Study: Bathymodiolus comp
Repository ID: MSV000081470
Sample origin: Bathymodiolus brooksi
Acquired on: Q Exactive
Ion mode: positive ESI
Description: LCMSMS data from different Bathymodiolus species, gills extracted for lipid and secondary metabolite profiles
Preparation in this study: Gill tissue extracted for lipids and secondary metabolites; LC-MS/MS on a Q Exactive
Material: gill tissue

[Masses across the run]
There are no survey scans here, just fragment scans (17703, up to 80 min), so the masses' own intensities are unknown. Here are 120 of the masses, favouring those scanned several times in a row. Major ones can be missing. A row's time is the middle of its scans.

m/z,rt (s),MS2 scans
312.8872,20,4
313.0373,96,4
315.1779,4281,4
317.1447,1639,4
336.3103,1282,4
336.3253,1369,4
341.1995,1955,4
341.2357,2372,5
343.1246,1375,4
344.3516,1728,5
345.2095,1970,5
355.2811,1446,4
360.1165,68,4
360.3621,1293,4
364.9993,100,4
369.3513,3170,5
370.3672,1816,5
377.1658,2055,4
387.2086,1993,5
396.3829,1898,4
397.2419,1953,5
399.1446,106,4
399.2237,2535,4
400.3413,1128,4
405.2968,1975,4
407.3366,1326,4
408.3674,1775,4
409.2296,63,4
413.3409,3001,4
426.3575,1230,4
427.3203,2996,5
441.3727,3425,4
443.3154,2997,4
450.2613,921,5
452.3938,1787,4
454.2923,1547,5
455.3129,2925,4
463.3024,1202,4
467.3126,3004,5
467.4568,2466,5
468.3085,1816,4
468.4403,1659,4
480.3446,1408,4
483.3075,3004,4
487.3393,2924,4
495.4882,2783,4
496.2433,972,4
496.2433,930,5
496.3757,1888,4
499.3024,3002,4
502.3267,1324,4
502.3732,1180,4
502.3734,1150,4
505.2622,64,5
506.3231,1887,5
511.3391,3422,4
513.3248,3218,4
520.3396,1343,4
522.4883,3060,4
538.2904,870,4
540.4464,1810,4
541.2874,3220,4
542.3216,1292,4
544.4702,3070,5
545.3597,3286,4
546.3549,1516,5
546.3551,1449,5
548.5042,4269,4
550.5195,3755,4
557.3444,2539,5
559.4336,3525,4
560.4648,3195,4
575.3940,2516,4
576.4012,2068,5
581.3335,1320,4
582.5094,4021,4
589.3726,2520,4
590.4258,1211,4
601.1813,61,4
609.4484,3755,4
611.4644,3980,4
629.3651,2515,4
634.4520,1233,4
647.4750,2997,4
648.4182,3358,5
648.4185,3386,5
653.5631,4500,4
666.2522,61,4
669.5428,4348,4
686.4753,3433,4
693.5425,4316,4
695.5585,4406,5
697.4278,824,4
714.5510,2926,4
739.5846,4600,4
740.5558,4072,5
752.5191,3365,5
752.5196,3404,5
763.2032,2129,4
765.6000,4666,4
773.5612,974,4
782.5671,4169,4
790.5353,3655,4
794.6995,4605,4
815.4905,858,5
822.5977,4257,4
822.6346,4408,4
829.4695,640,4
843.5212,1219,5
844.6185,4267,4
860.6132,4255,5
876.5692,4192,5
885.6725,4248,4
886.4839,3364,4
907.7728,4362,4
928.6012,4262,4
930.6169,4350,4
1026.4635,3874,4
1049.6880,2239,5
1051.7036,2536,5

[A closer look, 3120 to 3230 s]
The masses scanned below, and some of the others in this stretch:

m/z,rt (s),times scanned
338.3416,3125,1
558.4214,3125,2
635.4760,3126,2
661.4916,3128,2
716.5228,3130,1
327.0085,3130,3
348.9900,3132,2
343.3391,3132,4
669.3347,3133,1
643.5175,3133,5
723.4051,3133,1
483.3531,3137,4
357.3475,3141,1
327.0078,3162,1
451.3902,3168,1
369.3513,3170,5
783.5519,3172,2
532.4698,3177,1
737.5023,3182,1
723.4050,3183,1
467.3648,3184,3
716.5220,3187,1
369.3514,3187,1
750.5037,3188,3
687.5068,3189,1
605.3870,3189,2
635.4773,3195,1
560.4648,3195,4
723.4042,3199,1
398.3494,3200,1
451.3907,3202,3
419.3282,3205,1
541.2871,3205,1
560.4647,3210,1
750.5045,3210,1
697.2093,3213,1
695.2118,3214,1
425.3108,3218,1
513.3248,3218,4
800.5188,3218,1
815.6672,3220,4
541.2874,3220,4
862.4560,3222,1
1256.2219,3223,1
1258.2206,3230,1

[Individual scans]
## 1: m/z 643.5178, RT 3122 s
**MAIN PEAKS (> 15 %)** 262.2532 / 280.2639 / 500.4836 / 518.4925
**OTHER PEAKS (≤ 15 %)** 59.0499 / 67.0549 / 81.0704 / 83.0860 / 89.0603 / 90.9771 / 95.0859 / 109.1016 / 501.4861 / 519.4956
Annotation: [M+H]+ of C36H71N2O5P; a weak lead is CCCCCCCCCC=CCCC=CC(O)C(COP(=O)(O)CCN)NC(=O)CCCCCCCCCCCCCCC or something close to it. Estimated probability 0.52. Class: Sphingolipids.
Annotated peaks:
- 59.0499 C3H7O+
- 67.0549 C5H7+
- 81.0704 C6H9+
- 95.0859 C7H11+
- 262.2532 C18H32N+
- 280.2639 C18H34NO+
- 500.4836 C34H62NO+
Structure candidates for C36H71N2O5P [M+H]+, most likely first:
- 38% CCCCCCCCCC=CCCC=CC(O)C(COP(=O)(O)CCN)NC(=O)CCCCCCCCCCCCCCC
- 62% none of these

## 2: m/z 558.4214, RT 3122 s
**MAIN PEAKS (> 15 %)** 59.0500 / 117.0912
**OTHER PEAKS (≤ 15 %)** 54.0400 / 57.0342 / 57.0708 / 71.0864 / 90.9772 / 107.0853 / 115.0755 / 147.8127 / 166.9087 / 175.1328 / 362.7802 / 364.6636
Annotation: [M+NH4]+ of C27H56O10; best candidate, uncertain: PPG (9), CC(O)COC(C)COC(C)COC(C)COC(C)COC(C)COC(C)COC(C)COC(C)CO. Estimated probability 0.58. Class: Organooxygen compounds.
Annotated peaks:
- 59.0500 C3H7O+
- 115.0755 C6H11O2+
- 117.0912 C6H13O2+
Structure candidates for C27H56O10 [M+NH4]+, most likely first:
- 58% PPG (9), CC(O)COC(C)COC(C)COC(C)COC(C)COC(C)COC(C)COC(C)COC(C)CO
- 42% none of these

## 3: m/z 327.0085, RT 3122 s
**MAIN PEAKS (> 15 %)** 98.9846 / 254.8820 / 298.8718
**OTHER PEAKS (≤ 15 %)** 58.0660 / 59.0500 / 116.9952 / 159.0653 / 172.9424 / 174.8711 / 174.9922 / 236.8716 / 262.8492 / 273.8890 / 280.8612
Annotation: Ion formula probably C9H19Cl3O4P+.

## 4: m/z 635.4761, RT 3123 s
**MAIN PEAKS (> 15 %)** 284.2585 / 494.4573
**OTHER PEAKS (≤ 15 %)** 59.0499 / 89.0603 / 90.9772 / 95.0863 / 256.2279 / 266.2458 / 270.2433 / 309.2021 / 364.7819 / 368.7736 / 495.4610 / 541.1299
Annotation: Probably PE-Cer 31:1;O3, C33H67N2O7P, as [M+H]+. Estimated probability 0.73.
Annotated peaks:
- 270.2433 C16H32NO2+
- 284.2585 C17H34NO2+
- 494.4573 C31H60NO3+

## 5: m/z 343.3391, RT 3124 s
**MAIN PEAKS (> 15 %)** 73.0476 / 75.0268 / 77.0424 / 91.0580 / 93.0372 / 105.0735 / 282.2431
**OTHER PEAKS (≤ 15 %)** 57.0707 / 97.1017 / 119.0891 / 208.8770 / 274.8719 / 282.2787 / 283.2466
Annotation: Small ions: 97.1017 C7H13+. Formula: undetermined. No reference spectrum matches.

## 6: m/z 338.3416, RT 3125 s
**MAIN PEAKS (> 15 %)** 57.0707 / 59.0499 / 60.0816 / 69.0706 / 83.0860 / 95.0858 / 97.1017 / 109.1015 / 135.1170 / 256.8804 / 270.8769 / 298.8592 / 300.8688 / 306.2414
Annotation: The ion is C22H44NO+. Estimated probability 0.99.
Annotated peaks:
- 57.0707 C4H9+
- 59.0499 C3H7O+
- 60.0816 C3H10N+
- 69.0706 C5H9+
- 83.0860 C6H11+
- 95.0858 C7H11+
- 97.1017 C7H13+
- 109.1015 C8H13+
- 135.1170 C10H15+

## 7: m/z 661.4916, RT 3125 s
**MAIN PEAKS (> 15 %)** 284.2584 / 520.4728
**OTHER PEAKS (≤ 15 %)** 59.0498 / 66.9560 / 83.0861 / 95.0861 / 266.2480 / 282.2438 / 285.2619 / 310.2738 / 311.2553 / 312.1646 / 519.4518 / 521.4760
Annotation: Ion C35H70N2O7P+, likely [M+H]+ of C35H69N2O7P; structure open. Estimated probability 0.84.
Annotated peaks:
- 284.2584 C17H34NO2+
- 310.2738 C19H36NO2+
- 520.4728 C33H62NO3+

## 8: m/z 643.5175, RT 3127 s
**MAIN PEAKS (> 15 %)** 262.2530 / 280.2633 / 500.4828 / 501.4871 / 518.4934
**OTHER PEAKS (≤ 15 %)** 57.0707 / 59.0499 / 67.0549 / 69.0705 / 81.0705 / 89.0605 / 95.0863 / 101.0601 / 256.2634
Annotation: [M+H]+ of C36H71N2O5P; a weak lead is CCCCCCCCCC=CCCC=CC(O)C(COP(=O)(O)CCN)NC(=O)CCCCCCCCCCCCCCC or something close to it. Estimated probability 0.52. Class: Sphingolipids.
Annotated peaks:
- 59.0499 C3H7O+
- 67.0549 C5H7+
- 69.0705 C5H9+
- 81.0705 C6H9+
- 95.0863 C7H11+
- 256.2634 C16H34NO+
- 262.2530 C18H32N+
- 280.2633 C18H34NO+
- 500.4828 C34H62NO+
- 518.4934 C34H64NO2+
Structure candidates for C36H71N2O5P [M+H]+, most likely first:
- 38% CCCCCCCCCC=CCCC=CC(O)C(COP(=O)(O)CCN)NC(=O)CCCCCCCCCCCCCCC
- 62% none of these

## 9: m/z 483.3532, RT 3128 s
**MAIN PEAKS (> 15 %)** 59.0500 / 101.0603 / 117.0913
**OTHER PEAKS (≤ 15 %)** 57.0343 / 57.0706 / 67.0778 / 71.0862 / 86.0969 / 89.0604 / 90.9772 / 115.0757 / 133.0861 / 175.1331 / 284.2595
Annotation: Likely PPG (8), CC(O)COC(C)COC(C)COC(C)COC(C)COC(C)COC(C)COC(C)CO or a close isomer (C24H50O9, [M+H]+). Estimated probability 0.79. Class: Organooxygen compounds.
Annotated peaks:
- 57.0343 C3H5O+
- 59.0500 C3H7O+
- 89.0604 C4H9O2+
- 101.0603 C5H9O2+
- 117.0913 C6H13O2+
Structure candidates for C24H50O9 [M+H]+, most likely first:
- 21% PPG (8), CC(O)COC(C)COC(C)COC(C)COC(C)COC(C)COC(C)COC(C)CO
- 13% CC(O)COC(C)COC(C)COC(C)COCC(C)OCC(C)OCC(C)OCC(C)O
- 66% none of these

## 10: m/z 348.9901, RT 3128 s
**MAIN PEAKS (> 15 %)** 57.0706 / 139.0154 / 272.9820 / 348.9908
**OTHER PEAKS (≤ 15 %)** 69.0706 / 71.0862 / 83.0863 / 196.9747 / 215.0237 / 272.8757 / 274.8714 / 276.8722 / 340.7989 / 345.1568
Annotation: Likely Tris(1-chloro-2-propyl)phosphate, CC(CCl)OP(=O)(OC(C)CCl)OC(C)CCl or a close isomer (C9H18Cl3O4P, [M+Na]+). Estimated probability 0.77. Class: Organic phosphoric acids and derivatives.
Annotated peaks:
- 57.0706 C4H9+
- 69.0706 C5H9+
- 71.0862 C5H11+
- 83.0863 C6H11+
- 348.9908 C9H18Cl3NaO4P+ (precursor)
Structure candidates for C9H18Cl3O4P [M+Na]+, most likely first:
- 30% Tris(1-chloro-2-propyl)phosphate, CC(CCl)OP(=O)(OC(C)CCl)OC(C)CCl
- 5% Tris(3-chloropropyl) phosphate, O=P(OCCCCl)(OCCCCl)OCCCCl
- 4% bis(1-chloropropan-2-yl) 2-chloropropyl phosphate, CC(Cl)COP(=O)(OC(C)CCl)OC(C)CCl
- 3% Tris(2-chloropropyl) phosphate, CC(Cl)COP(=O)(OCC(C)Cl)OCC(C)Cl
- 58% none of these

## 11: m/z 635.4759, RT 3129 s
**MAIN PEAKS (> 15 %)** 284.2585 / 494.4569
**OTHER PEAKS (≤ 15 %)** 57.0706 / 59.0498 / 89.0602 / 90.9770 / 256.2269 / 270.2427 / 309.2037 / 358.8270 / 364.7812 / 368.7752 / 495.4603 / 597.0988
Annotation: Probably PE-Cer 31:1;O3, C33H67N2O7P, as [M+H]+. Estimated probability 0.73.
Annotated peaks:
- 256.2269 C15H30NO2+
- 270.2427 C16H32NO2+
- 284.2585 C17H34NO2+
- 494.4569 C31H60NO3+

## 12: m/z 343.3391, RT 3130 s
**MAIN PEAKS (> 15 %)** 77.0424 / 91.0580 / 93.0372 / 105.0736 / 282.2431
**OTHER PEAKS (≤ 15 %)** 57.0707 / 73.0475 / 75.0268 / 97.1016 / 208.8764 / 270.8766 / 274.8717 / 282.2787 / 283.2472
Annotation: Small ions: 97.1016 C7H13+. Formula: undetermined. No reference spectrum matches.

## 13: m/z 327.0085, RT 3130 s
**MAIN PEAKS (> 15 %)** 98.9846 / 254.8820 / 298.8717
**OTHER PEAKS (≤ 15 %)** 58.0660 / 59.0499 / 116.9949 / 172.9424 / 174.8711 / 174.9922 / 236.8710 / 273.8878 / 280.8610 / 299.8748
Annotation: Ion formula probably C9H19Cl3O4P+.

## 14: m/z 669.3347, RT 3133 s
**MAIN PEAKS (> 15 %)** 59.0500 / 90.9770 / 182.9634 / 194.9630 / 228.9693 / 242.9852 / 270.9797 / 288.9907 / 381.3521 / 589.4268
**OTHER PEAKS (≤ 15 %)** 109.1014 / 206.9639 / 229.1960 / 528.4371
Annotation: Small ions: 109.1014 C8H13+. Formula: undetermined. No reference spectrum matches.

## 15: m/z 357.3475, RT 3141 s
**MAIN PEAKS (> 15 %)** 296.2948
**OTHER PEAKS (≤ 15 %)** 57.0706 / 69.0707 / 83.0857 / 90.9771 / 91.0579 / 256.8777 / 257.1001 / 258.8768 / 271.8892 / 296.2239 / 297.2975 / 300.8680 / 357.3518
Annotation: Ion formula probably C21H45N2O2+. Estimated probability 0.65.
Annotated peaks:
- 69.0707 C5H9+
- 296.2948 C19H38NO+
- 357.3518 C21H45N2O2+ (precursor)
Structure candidates for C21H44N2O2 [M+H]+, most likely first:
- 25% 3-(hexadecanoylamino)-N,N-dimethylpropan-1-amine oxide, CCCCCCCCCCCCCCCC(=O)NCCC[N+](C)(C)[O-]
- 75% none of these

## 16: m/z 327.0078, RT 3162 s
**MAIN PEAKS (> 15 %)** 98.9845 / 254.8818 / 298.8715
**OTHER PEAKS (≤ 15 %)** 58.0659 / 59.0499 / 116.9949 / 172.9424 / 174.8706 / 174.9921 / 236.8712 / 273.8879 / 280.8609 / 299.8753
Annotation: Ion formula probably C9H19Cl3O4P+.

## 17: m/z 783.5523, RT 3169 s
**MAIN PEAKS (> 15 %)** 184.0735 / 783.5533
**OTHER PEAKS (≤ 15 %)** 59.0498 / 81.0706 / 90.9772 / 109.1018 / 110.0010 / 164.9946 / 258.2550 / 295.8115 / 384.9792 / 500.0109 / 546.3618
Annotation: Small ions: 109.1018 C8H13+, 81.0706 C6H9+, 59.0498 C3H7O+. Formula: undetermined. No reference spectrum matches.

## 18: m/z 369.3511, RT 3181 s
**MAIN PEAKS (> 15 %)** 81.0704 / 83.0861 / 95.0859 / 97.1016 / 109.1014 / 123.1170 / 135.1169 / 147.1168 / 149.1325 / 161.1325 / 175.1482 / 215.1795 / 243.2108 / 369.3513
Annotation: The ion is C27H45+. Estimated probability 1.00. Class: Steroids and steroid derivatives.
Annotated peaks:
- 81.0704 C6H9+
- 83.0861 C6H11+
- 95.0859 C7H11+
- 97.1016 C7H13+
- 109.1014 C8H13+
- 123.1170 C9H15+
- 135.1169 C10H15+
- 147.1168 C11H15+
- 149.1325 C11H17+
- 161.1325 C12H17+
- 175.1482 C13H19+
- 215.1795 C16H23+
- 243.2108 C18H27+
- 369.3513 C27H45+ (precursor)

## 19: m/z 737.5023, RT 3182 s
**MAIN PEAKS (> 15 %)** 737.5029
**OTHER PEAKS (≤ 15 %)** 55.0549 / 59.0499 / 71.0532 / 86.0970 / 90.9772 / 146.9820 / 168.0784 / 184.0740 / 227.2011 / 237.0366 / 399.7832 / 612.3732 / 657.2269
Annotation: Small ions: 86.0970 C5H12N+, 55.0549 C4H7+. Formula: undetermined. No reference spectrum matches.

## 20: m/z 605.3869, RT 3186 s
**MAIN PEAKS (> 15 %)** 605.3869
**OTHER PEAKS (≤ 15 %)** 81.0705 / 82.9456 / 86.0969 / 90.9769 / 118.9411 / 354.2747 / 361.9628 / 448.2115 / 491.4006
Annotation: Small ions: 86.0969 C5H12N+, 81.0705 C6H9+. Often a marker: 86.0969 (leucine or isoleucine immonium); isomers are possible. Formula: undetermined. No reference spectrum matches.

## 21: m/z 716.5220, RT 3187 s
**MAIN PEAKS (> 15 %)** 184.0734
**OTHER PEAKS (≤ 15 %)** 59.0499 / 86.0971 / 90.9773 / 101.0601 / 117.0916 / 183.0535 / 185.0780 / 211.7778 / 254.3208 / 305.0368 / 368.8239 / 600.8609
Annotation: The ion is C39H75NO8P+. Estimated probability 0.97. Class: Glycerophospholipids.
Annotated peaks:
- 59.0499 C3H7O+
- 86.0971 C5H12N+
- 101.0601 C5H9O2+
- 184.0734 C5H15NO4P+

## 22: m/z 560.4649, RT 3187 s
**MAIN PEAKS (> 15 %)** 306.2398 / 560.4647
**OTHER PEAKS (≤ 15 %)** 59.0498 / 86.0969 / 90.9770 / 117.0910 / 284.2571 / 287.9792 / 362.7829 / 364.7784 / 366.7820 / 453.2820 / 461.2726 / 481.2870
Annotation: Small ions: 117.0910 C6H13O2+, 86.0969 C5H12N+, 59.0498 C3H7O+. Formula: undetermined. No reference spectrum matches.

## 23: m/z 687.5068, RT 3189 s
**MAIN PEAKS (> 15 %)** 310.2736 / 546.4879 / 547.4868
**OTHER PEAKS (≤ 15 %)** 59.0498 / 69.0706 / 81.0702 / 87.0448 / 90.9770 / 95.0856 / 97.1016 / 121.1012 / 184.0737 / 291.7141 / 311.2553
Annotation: Ion formula probably C37H72N2O7P+. Estimated probability 0.69.
Annotated peaks:
- 59.0498 C3H7O+
- 184.0737 C5H15NO4P+
- 546.4879 C35H64NO3+
- 547.4868 C32H68O4P+

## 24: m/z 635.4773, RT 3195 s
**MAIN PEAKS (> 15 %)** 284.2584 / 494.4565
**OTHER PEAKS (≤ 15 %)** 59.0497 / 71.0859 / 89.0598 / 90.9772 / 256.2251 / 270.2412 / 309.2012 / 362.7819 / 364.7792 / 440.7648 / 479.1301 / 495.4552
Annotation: Probably PE-Cer 31:1;O3, C33H67N2O7P, as [M+H]+. Estimated probability 0.73.
Annotated peaks:
- 59.0497 C3H7O+
- 284.2584 C17H34NO2+
- 494.4565 C31H60NO3+

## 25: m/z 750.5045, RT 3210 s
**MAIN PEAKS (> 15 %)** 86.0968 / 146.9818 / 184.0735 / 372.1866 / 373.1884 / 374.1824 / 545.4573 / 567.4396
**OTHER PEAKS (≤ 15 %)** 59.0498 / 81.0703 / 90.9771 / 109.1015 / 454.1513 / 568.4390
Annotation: [M+Na]+ of PC 32:3, C40H74NO8P. Estimated probability 0.94.
Annotated peaks:
- 81.0703 C6H9+
- 86.0968 C5H12N+
- 146.9818 C2H5NaO4P+
- 373.1884 C21H27NO5+•

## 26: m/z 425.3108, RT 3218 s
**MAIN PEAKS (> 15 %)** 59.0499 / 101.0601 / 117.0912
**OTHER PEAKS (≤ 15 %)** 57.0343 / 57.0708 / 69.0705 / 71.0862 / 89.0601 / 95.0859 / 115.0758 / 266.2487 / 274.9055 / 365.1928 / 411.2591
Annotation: PPG (7), CC(O)COC(C)COC(C)COC(C)COC(C)COC(C)COC(C)CO or a close isomer (C21H44O8, [M+H]+). Estimated probability 0.92. Class: Organooxygen compounds.
Annotated peaks:
- 57.0343 C3H5O+
- 57.0708 C4H9+
- 59.0499 C3H7O+
- 101.0601 C5H9O2+
- 117.0912 C6H13O2+
Structure candidates for C21H44O8 [M+H]+, most likely first:
- 48% PPG (7), CC(O)COC(C)COC(C)COC(C)COC(C)COC(C)COC(C)CO
- 52% none of these

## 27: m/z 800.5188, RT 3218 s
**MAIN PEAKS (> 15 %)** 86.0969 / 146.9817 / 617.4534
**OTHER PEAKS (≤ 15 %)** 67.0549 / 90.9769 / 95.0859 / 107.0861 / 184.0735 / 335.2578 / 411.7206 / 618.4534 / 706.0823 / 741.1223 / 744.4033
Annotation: Ion C44H76NNaO8P+, likely [M+Na]+ of C44H76NO8P; structure open. Estimated probability 0.91. Class: Glycerophospholipids.
Annotated peaks:
- 86.0969 C5H12N+
- 95.0859 C7H11+
- 146.9817 C2H5NaO4P+
- 335.2578 C21H35O3+

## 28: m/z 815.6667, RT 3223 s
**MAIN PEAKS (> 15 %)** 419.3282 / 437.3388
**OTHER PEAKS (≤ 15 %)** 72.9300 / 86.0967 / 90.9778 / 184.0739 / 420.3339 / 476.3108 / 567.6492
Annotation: The ion is C56H88NaO2+. Estimated probability 0.98. Class: Steroids and steroid derivatives.
Annotated peaks:
- 419.3282 C28H44NaO+
- 437.3388 C28H46NaO2+

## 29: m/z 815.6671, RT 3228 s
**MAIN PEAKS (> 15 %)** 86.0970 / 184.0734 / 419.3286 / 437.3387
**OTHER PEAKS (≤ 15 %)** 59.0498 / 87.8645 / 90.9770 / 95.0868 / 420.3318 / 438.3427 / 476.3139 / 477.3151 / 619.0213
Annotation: Small ions: 86.0970 C5H12N+, 59.0498 C3H7O+. Formula: undetermined. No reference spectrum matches.

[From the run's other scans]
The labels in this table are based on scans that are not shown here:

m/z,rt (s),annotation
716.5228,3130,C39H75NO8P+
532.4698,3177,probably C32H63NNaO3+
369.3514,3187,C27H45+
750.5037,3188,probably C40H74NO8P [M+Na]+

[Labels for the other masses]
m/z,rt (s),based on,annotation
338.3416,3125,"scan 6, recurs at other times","C22H44NO+ (perhaps background, or a peak's tail)"
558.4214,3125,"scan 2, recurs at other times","tentatively PPG (9), C27H56O10 [M+NH4]+, usually a lab contaminant (perhaps background, or a peak's tail)"
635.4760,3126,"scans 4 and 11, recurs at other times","likely PE-Cer 31:1;O3, C33H67N2O7P [M+H]+ (perhaps background, or a peak's tail)"
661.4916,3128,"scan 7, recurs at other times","probably C35H69N2O7P [M+H]+ (perhaps background, or a peak's tail)"
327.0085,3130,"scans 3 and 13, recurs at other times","tentatively C9H19Cl3O4P+ (perhaps background, or a peak's tail)"
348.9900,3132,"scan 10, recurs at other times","likely Tris(1-chloro-2-propyl)phosphate or an isomer, C9H18Cl3O4P [M+Na]+, usually a lab contaminant (perhaps background, or a peak's tail)"
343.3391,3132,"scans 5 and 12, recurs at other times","unassigned (perhaps background, or a peak's tail)"
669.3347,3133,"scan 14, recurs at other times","unassigned (perhaps background, or a peak's tail)"
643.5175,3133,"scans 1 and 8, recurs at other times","tentatively CCCCCCCCCC=CCCC=CC(O)C(COP(=O)(O)CCN)NC(=O)CCCCCCCCCCCCCCC or an isomer, C36H71N2O5P [M+H]+ (perhaps background, or a peak's tail)"
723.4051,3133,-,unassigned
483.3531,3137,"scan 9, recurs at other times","likely PPG (8) or an isomer, C24H50O9 [M+H]+, usually a lab contaminant (perhaps background, or a peak's tail)"
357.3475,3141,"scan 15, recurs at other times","tentatively C21H45N2O2+ (perhaps background, or a peak's tail)"
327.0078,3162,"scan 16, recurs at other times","tentatively C9H19Cl3O4P+ (perhaps background, or a peak's tail)"
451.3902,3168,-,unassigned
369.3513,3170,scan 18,C27H45+
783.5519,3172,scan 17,unassigned
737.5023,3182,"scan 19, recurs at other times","unassigned (perhaps background, or a peak's tail)"
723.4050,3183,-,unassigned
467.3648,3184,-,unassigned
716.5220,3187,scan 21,C39H75NO8P+
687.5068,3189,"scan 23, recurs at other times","tentatively C37H72N2O7P+ (perhaps background, or a peak's tail)"
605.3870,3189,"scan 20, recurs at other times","unassigned (perhaps background, or a peak's tail)"
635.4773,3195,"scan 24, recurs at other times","likely PE-Cer 31:1;O3, C33H67N2O7P [M+H]+ (perhaps background, or a peak's tail)"
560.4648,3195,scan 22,unassigned
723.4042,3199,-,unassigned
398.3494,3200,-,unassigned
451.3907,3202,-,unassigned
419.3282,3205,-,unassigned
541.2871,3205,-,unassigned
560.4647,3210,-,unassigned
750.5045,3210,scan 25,"PC 32:3, C40H74NO8P [M+Na]+"
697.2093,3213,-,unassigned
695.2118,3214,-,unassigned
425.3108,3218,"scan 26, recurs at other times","PPG (7) or an isomer, C21H44O8 [M+H]+, usually a lab contaminant (perhaps background, or a peak's tail)"
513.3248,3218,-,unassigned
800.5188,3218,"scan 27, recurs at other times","probably C44H76NO8P [M+Na]+ (perhaps background, or a peak's tail)"
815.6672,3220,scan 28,C56H88NaO2+
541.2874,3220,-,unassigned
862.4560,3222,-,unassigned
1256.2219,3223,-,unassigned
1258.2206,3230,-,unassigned